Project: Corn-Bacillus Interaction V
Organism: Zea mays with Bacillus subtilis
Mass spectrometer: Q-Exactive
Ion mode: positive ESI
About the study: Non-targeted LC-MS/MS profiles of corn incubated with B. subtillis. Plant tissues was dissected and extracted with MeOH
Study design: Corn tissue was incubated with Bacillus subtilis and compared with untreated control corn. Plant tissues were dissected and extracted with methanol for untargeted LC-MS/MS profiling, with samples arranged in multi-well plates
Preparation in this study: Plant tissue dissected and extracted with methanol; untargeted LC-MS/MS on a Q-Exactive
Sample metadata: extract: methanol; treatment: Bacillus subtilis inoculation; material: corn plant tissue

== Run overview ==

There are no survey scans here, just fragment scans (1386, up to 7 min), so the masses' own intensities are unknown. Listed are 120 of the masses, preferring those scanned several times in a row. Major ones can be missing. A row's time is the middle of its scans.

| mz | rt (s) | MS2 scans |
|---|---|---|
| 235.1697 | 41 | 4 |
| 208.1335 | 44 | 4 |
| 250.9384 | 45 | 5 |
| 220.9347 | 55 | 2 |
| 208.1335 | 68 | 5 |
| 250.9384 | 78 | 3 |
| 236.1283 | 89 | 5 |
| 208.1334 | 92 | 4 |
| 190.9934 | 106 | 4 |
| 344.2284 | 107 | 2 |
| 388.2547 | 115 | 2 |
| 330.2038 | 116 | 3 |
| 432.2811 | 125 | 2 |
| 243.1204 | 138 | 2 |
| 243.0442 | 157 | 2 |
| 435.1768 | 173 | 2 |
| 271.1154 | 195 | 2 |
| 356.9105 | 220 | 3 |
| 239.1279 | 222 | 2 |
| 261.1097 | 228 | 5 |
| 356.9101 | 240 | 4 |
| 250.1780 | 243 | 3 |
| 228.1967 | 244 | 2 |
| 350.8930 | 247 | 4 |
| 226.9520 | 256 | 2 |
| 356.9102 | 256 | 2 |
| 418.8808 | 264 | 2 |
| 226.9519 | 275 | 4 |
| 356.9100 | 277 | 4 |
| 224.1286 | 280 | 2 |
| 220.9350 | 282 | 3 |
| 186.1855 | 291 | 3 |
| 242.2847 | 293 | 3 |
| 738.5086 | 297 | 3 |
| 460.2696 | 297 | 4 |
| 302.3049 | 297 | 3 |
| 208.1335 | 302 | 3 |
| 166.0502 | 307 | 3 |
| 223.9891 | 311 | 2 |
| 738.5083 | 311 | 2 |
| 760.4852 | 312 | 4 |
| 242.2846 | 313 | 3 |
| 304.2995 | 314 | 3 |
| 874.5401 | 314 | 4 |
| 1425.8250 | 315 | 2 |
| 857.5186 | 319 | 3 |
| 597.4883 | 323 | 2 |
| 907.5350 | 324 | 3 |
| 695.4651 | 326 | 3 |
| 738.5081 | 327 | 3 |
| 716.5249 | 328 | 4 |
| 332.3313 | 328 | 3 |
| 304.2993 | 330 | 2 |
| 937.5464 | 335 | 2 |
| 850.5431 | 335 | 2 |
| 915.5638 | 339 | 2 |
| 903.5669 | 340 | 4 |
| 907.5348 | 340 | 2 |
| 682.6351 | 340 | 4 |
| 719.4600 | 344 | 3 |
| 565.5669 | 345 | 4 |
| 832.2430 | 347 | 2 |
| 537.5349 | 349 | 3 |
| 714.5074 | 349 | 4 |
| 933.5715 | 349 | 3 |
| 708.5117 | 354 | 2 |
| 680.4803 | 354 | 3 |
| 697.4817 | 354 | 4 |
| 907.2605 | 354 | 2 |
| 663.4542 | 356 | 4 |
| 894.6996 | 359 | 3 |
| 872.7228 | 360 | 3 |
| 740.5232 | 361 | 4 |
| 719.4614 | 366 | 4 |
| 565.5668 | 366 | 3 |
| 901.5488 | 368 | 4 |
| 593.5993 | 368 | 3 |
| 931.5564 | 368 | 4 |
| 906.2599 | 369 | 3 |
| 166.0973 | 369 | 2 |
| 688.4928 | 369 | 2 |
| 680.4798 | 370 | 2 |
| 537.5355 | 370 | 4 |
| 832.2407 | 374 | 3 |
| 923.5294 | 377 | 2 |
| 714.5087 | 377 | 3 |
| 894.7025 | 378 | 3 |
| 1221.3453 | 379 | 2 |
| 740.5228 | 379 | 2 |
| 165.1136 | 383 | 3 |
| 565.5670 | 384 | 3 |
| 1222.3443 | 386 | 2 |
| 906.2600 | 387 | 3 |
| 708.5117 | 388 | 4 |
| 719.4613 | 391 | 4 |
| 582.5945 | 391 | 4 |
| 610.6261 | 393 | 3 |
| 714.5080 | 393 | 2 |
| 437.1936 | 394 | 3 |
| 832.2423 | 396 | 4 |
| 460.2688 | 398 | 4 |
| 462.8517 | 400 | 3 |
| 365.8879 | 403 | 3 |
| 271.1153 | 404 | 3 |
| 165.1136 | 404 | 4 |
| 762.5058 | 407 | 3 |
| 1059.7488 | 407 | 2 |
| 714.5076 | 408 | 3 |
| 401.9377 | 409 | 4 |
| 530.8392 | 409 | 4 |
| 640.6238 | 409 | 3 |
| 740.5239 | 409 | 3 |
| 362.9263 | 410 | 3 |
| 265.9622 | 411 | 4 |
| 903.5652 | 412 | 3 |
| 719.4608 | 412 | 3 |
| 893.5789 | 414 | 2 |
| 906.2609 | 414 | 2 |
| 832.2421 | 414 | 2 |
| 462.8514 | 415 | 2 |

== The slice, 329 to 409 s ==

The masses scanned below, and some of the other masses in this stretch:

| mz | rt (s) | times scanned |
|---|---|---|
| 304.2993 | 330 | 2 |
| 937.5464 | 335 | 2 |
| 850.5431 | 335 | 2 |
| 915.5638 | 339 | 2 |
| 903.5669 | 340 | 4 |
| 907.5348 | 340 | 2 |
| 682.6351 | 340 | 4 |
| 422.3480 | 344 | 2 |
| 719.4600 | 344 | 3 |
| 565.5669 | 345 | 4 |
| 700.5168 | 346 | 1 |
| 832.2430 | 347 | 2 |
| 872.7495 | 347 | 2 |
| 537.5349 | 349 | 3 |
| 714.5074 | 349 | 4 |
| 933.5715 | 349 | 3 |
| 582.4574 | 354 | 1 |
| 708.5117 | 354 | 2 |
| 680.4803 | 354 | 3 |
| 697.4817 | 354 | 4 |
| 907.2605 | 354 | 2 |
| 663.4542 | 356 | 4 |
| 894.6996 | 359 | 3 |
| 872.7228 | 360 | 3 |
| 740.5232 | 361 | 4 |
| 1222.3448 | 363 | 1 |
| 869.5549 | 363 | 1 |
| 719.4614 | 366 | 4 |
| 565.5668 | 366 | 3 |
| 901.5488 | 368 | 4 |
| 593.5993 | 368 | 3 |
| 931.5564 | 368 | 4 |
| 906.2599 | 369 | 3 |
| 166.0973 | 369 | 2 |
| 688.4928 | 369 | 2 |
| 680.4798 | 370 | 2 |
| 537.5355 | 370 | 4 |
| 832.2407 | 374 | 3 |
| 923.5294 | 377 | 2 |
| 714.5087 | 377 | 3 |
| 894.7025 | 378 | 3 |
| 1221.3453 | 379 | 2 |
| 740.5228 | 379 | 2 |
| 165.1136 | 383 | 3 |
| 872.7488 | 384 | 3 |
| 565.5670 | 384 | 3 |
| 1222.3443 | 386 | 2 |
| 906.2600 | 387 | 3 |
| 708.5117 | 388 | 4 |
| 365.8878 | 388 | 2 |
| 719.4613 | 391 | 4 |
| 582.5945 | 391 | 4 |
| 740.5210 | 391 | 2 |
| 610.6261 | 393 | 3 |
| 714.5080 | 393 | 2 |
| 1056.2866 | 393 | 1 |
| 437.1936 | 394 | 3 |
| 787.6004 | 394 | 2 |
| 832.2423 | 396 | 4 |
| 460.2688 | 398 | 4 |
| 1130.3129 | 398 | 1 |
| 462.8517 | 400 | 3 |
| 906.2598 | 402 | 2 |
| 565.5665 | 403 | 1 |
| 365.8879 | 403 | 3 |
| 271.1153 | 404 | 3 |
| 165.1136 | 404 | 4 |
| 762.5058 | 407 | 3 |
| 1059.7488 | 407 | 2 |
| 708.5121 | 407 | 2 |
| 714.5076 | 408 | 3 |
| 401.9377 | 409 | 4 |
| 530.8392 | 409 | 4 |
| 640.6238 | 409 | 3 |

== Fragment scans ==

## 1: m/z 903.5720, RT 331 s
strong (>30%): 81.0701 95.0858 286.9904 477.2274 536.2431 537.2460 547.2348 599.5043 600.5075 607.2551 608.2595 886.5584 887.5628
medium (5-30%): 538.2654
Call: No confident formula. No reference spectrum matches.

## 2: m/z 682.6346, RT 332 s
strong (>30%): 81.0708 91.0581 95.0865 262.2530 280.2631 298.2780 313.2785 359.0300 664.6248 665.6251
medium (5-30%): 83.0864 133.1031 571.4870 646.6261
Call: Ion C42H84NO5+, likely [M+H]+ of C42H83NO5; structure open.

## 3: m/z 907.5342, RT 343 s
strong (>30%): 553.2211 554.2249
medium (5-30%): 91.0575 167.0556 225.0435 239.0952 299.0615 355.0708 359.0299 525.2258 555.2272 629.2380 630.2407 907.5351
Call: Tentative composition C55H72N4NaO6+.
Possible structures for C55H72N4O6 [M+Na]+ (probability): Pheophytin-b, C=Cc1c(C)c2cc3nc(c4c5[nH]c(cc6nc(cc1[nH]2)C(C=O)=C6CC)c(C)c5C(=O)C4C(=O)OC)C(CCC(=O)OCC=C(C)CCCC(C)CCCC(C)CCCC(C)C)C3C 0.12; other 0.88

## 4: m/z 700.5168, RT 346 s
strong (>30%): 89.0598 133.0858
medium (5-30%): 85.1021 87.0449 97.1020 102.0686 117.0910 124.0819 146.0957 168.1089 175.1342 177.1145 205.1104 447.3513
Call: No confident formula. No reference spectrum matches.

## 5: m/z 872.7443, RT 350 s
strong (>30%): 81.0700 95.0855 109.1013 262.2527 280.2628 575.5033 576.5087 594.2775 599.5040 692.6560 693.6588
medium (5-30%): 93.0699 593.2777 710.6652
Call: No confident formula. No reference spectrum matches.

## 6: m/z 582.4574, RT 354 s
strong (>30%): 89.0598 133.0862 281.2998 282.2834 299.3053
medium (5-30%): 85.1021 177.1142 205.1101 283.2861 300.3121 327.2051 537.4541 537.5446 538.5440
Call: Tentative composition C30H64NO9+.

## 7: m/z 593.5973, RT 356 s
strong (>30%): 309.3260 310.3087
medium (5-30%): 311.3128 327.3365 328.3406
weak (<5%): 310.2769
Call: Tentative composition C38H77N2O2+. This spectrum alone may not be enough to confirm it.

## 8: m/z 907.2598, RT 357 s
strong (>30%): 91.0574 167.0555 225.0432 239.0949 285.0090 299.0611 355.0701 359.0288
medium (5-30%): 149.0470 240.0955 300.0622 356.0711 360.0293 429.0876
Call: Likely siloxane background ion.

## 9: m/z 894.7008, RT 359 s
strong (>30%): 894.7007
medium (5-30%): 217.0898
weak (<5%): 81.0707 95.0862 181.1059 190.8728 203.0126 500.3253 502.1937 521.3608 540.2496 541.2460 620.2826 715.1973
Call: No confident formula. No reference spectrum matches.

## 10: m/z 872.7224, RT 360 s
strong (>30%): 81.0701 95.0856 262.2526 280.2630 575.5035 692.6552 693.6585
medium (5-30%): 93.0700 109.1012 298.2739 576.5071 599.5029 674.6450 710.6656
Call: Precursor loses C6H12O6 to 692.6552. No confident formula. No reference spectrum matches.

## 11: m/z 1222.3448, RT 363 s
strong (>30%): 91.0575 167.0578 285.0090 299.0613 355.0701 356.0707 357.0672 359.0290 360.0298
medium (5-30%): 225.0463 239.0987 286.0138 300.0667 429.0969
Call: Likely siloxane background ion.

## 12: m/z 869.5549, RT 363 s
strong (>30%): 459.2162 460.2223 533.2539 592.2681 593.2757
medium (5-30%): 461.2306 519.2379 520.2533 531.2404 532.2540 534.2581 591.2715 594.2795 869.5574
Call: Tentative composition C55H73N4O5+.
Possible structures for C55H72N4O5 [M+H]+ (probability): C=Cc1c(C)c2cc3nc(c4c5[nH]c(cc6nc(cc1[nH]2)C(C)=C6CC)c(C)c5C(=O)C4C(=O)OC)C(CCC(=O)OCC=C(C)CCC=C(C)CCCC(C)CCCC(C)C)C3C (in silico) 0.13; other 0.87
Peak formulas, by exact mass: 869.5574 precursor; 593.2757 C35H37N4O5+; 592.2681 C35H36N4O5+•; 591.2715 C36H37N3O5+•; 533.2539 C33H33N4O3+; 531.2404 C33H31N4O3+; 520.2533 C37H32N2O+•; 519.2379 C32H31N4O3+; 461.2306 C29H33O5+; 460.2223 C27H30N3O4+

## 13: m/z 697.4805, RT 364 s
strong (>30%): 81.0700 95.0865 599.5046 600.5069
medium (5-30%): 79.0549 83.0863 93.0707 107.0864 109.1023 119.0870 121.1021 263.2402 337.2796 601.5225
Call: Tentatively the lipid PA 36:4 (C39H69O8P, [M+H]+).
Peak formulas, by exact mass: 601.5225 C39H69O4+ (HO4P lost); 599.5046 C39H67O4+ (H3PO4 lost); 121.1021 C9H13+; 107.0864 C8H11+; 95.0865 C7H11+; 93.0707 C7H9+; 83.0863 C6H11+; 81.0700 C6H9+; 79.0549 C6H7+

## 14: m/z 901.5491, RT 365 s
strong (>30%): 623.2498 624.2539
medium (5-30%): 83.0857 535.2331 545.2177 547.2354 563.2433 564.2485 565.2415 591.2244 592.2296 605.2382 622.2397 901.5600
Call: Tentative composition C55H73N4O7+. Class: Tetrapyrroles and derivatives.
Possible structures for C55H72N4O7 [M+H]+ (probability): C=CC1=C(C)C2=NC1=CC1=NC(=C(CC)C1=CO)C=c1[nH]c3c(c1C)C(=O)C(O)(C(=O)OC)C=3C1=NC(=C2)C(C)C1CCC(=O)OCC=C(C)CCCC(C)CCCC(C)CCCC(C)C 0.25; other 0.75
Peak formulas, by exact mass: 623.2498 C35H35N4O7+; 622.2397 C35H34N4O7+•; 605.2382 C35H33N4O6+; 592.2296 C34H32N4O6+•; 591.2244 C34H31N4O6+; 565.2415 C33H33N4O5+; 563.2433 C36H35O6+; 547.2354 C33H31N4O4+; 545.2177 C33H29N4O4+; 535.2331 C32H31N4O4+; 83.0857 C6H11+

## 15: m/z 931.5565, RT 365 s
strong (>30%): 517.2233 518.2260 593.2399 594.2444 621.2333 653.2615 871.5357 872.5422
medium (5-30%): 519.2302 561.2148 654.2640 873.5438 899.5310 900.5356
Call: Precursor loses CH4O to 899.5310, C2H4O2 to 871.5357. No confident formula. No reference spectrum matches.

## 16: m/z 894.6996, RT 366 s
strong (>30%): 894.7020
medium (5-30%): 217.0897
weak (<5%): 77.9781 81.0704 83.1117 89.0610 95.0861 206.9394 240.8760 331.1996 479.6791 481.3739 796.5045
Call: No confident formula. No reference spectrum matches.

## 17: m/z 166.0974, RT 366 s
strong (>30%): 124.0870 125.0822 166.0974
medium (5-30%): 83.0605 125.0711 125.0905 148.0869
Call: Ion C8H12N3O+, likely [M+H]+ of C8H11N3O; structure open.
Possible structures for C8H11N3O [M+H]+ (probability): N-(2,5-dimethylpyrimidin-4-yl)acetamide, CC(=O)Nc1nc(C)ncc1C (in silico) 0.09; CC(=O)Nc1cnc(C)nc1C (in silico) 0.04; CC(=O)Nc1nc(C)cnc1C (in silico) 0.04; other 0.83
Peak formulas, by exact mass: 166.0974 precursor; 148.0869 C8H10N3+ (H2O lost); 125.0711 C6H9N2O+ (C2H3N lost); 124.0870 C6H10N3+ (C2H2O lost); 83.0605 C4H7N2+ (C4H5NO lost)

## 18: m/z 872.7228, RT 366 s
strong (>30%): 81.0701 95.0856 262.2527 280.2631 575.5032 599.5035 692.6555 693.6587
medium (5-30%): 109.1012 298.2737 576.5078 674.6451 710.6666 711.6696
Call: Precursor loses C6H10O5 to 710.6666. No confident formula. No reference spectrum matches.

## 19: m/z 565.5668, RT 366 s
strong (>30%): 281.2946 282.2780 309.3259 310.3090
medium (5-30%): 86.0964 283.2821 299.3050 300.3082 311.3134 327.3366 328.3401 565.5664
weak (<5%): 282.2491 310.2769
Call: [M+H]+ of C36H72N2O2; probably N-[2-(hexadecanoylamino)ethyl]octadecanamide, CCCCCCCCCCCCCCCCCC(=O)NCCNC(=O)CCCCCCCCCCCCCCC or a near isomer. Class: Fatty Acyls.
Peak formulas, by exact mass: 565.5664 precursor; 327.3366 C20H43N2O+; 310.3090 C20H40NO+; 309.3259 C20H41N2+; 299.3050 C18H39N2O+; 282.2780 C18H36NO+; 281.2946 C18H37N2+; 86.0964 C5H12N+

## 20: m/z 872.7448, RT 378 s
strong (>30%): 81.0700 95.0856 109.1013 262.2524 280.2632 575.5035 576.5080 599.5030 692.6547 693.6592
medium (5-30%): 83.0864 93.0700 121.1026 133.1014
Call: No confident formula. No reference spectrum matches.

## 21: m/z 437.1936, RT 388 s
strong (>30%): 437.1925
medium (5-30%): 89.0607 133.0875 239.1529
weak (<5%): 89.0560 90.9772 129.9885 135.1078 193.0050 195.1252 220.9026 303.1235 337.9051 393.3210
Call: Tentative composition C24H30NaO6+. This spectrum alone may not be enough to confirm it.

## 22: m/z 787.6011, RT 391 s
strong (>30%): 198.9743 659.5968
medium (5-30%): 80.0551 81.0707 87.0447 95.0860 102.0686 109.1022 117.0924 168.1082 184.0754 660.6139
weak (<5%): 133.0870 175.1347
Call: No confident formula. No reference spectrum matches.

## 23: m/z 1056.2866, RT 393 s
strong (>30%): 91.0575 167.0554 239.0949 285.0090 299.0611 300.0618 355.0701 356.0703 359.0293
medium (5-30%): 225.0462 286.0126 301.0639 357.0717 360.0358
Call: Likely siloxane background ion.

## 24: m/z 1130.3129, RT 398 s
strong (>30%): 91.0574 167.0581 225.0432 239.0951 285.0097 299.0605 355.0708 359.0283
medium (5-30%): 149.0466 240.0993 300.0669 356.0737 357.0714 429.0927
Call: Likely siloxane background ion.

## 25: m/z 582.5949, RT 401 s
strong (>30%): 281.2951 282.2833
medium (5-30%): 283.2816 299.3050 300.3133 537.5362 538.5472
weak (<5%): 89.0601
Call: Tentative composition C36H76N3O2+. Another ion of the same compound would help confirm this. Much of the strong signal is not assigned to this ion.

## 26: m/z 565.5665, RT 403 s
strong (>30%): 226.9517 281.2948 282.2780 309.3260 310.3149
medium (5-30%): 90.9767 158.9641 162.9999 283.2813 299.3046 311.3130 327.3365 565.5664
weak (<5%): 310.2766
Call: Composition C36H73N2O2+; not identified further. This scan alone may not settle the call.

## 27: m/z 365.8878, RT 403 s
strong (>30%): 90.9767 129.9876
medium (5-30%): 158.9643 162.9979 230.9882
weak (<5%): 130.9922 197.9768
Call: Likely inorganic or metal-containing ion.

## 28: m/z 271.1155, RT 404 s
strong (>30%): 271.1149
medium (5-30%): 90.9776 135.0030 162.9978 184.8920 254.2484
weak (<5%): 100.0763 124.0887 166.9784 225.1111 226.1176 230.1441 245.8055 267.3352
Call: Precursor loses CH2O2 to 225.1111. No confident formula. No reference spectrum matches.

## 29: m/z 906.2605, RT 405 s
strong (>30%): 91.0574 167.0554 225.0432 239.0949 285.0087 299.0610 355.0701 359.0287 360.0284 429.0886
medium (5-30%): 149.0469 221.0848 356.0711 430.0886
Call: Likely siloxane background ion.

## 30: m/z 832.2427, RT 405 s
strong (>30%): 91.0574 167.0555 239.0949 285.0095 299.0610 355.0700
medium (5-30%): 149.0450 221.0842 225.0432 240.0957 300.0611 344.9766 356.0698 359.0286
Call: Likely siloxane background ion.

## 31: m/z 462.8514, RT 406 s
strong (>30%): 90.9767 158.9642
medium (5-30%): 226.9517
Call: Probably not a sample metabolite as such: salt cluster ion, C4H8O10Cl2Na6K+.

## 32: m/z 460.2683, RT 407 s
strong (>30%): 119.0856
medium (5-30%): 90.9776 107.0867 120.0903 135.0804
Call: No confident formula. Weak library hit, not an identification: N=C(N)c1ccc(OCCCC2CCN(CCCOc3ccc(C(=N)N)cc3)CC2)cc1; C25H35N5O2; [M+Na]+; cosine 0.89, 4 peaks.

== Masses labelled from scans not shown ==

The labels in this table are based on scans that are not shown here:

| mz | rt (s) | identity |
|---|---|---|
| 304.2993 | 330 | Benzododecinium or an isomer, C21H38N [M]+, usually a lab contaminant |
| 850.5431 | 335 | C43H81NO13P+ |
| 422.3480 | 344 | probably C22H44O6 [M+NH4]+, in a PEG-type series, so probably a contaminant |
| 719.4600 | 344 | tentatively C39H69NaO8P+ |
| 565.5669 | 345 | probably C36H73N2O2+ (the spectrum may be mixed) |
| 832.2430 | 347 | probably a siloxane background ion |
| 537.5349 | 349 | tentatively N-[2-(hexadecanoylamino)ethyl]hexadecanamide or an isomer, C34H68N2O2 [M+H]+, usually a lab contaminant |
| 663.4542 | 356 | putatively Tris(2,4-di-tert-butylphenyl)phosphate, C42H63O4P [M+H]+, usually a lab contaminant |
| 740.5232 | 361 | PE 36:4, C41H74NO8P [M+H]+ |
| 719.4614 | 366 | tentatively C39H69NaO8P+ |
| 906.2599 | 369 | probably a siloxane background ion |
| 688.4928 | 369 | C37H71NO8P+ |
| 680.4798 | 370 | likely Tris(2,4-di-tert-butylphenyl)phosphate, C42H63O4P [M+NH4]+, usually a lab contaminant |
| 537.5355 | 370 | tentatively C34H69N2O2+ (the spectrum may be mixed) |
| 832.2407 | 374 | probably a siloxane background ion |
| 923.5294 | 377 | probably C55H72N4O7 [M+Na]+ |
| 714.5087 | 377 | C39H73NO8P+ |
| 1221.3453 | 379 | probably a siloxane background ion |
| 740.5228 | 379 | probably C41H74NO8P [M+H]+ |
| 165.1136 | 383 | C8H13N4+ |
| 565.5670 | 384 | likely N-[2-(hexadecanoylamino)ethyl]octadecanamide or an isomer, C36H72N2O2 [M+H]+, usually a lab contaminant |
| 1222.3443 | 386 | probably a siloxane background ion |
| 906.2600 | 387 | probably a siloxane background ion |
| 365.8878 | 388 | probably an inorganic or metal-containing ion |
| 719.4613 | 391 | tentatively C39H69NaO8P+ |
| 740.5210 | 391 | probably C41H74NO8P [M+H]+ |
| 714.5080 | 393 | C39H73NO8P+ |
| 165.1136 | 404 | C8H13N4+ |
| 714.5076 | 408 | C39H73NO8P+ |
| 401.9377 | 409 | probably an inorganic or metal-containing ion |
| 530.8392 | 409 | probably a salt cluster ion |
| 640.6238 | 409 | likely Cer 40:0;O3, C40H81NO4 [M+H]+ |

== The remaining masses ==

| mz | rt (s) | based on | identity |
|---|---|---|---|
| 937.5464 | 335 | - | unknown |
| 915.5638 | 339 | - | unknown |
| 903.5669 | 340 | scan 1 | unknown |
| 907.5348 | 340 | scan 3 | tentatively C55H72N4NaO6+ |
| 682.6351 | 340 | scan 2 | probably C42H83NO5 [M+H]+ |
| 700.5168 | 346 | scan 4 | unknown |
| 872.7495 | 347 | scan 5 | unknown |
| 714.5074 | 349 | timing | probably [M+NH4]+ of the molecule that gives 697.4817 (tentatively PA 36:4) |
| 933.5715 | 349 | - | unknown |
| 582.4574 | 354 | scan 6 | tentatively C30H64NO9+ |
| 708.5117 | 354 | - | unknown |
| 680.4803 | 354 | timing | probably [M+NH4]+ of the molecule that gives 663.4542 (putatively Tris(2,4-di-tert-butylphenyl)phosphate), usually a lab contaminant |
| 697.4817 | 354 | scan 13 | tentatively PA 36:4, C39H69O8P [M+H]+ |
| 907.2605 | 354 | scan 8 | probably a siloxane background ion |
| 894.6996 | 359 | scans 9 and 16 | unknown |
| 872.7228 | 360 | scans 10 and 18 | unknown |
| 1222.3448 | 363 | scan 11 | probably a siloxane background ion |
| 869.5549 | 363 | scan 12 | tentatively C55H73N4O5+ |
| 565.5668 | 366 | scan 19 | likely N-[2-(hexadecanoylamino)ethyl]octadecanamide or an isomer, C36H72N2O2 [M+H]+, usually a lab contaminant |
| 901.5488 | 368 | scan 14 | tentatively C55H73N4O7+ |
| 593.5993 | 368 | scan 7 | tentatively C38H77N2O2+ |
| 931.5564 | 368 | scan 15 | unknown |
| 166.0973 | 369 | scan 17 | probably C8H11N3O [M+H]+ |
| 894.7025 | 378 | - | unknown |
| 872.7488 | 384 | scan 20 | unknown |
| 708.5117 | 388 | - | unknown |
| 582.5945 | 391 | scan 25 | tentatively C36H76N3O2+ (the spectrum may be mixed) |
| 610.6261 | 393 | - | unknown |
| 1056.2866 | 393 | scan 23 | probably a siloxane background ion |
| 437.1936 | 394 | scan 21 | tentatively C24H30NaO6+ |
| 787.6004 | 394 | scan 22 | unknown |
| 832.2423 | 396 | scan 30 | probably a siloxane background ion |
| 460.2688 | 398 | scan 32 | unknown |
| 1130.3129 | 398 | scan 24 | probably a siloxane background ion |
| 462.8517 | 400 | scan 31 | probably a salt cluster ion |
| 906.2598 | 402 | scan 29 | probably a siloxane background ion |
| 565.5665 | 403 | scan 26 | probably C36H73N2O2+ |
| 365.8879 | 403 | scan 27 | probably an inorganic or metal-containing ion |
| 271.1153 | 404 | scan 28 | unknown |
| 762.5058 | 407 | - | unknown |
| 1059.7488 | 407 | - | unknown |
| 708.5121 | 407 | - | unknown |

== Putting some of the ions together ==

- At 354 s, 2 masses probably come from one molecule, tentatively PA 36:4 (C39H69O8P): 697.4817 [M+H]+ and 714.5074 [M+NH4]+.
- At 356 s, 2 masses probably come from one molecule, putatively Tris(2,4-di-tert-butylphenyl)phosphate (C42H63O4P), usually a lab contaminant: 663.4542 [M+H]+ and 680.4803 [M+NH4]+.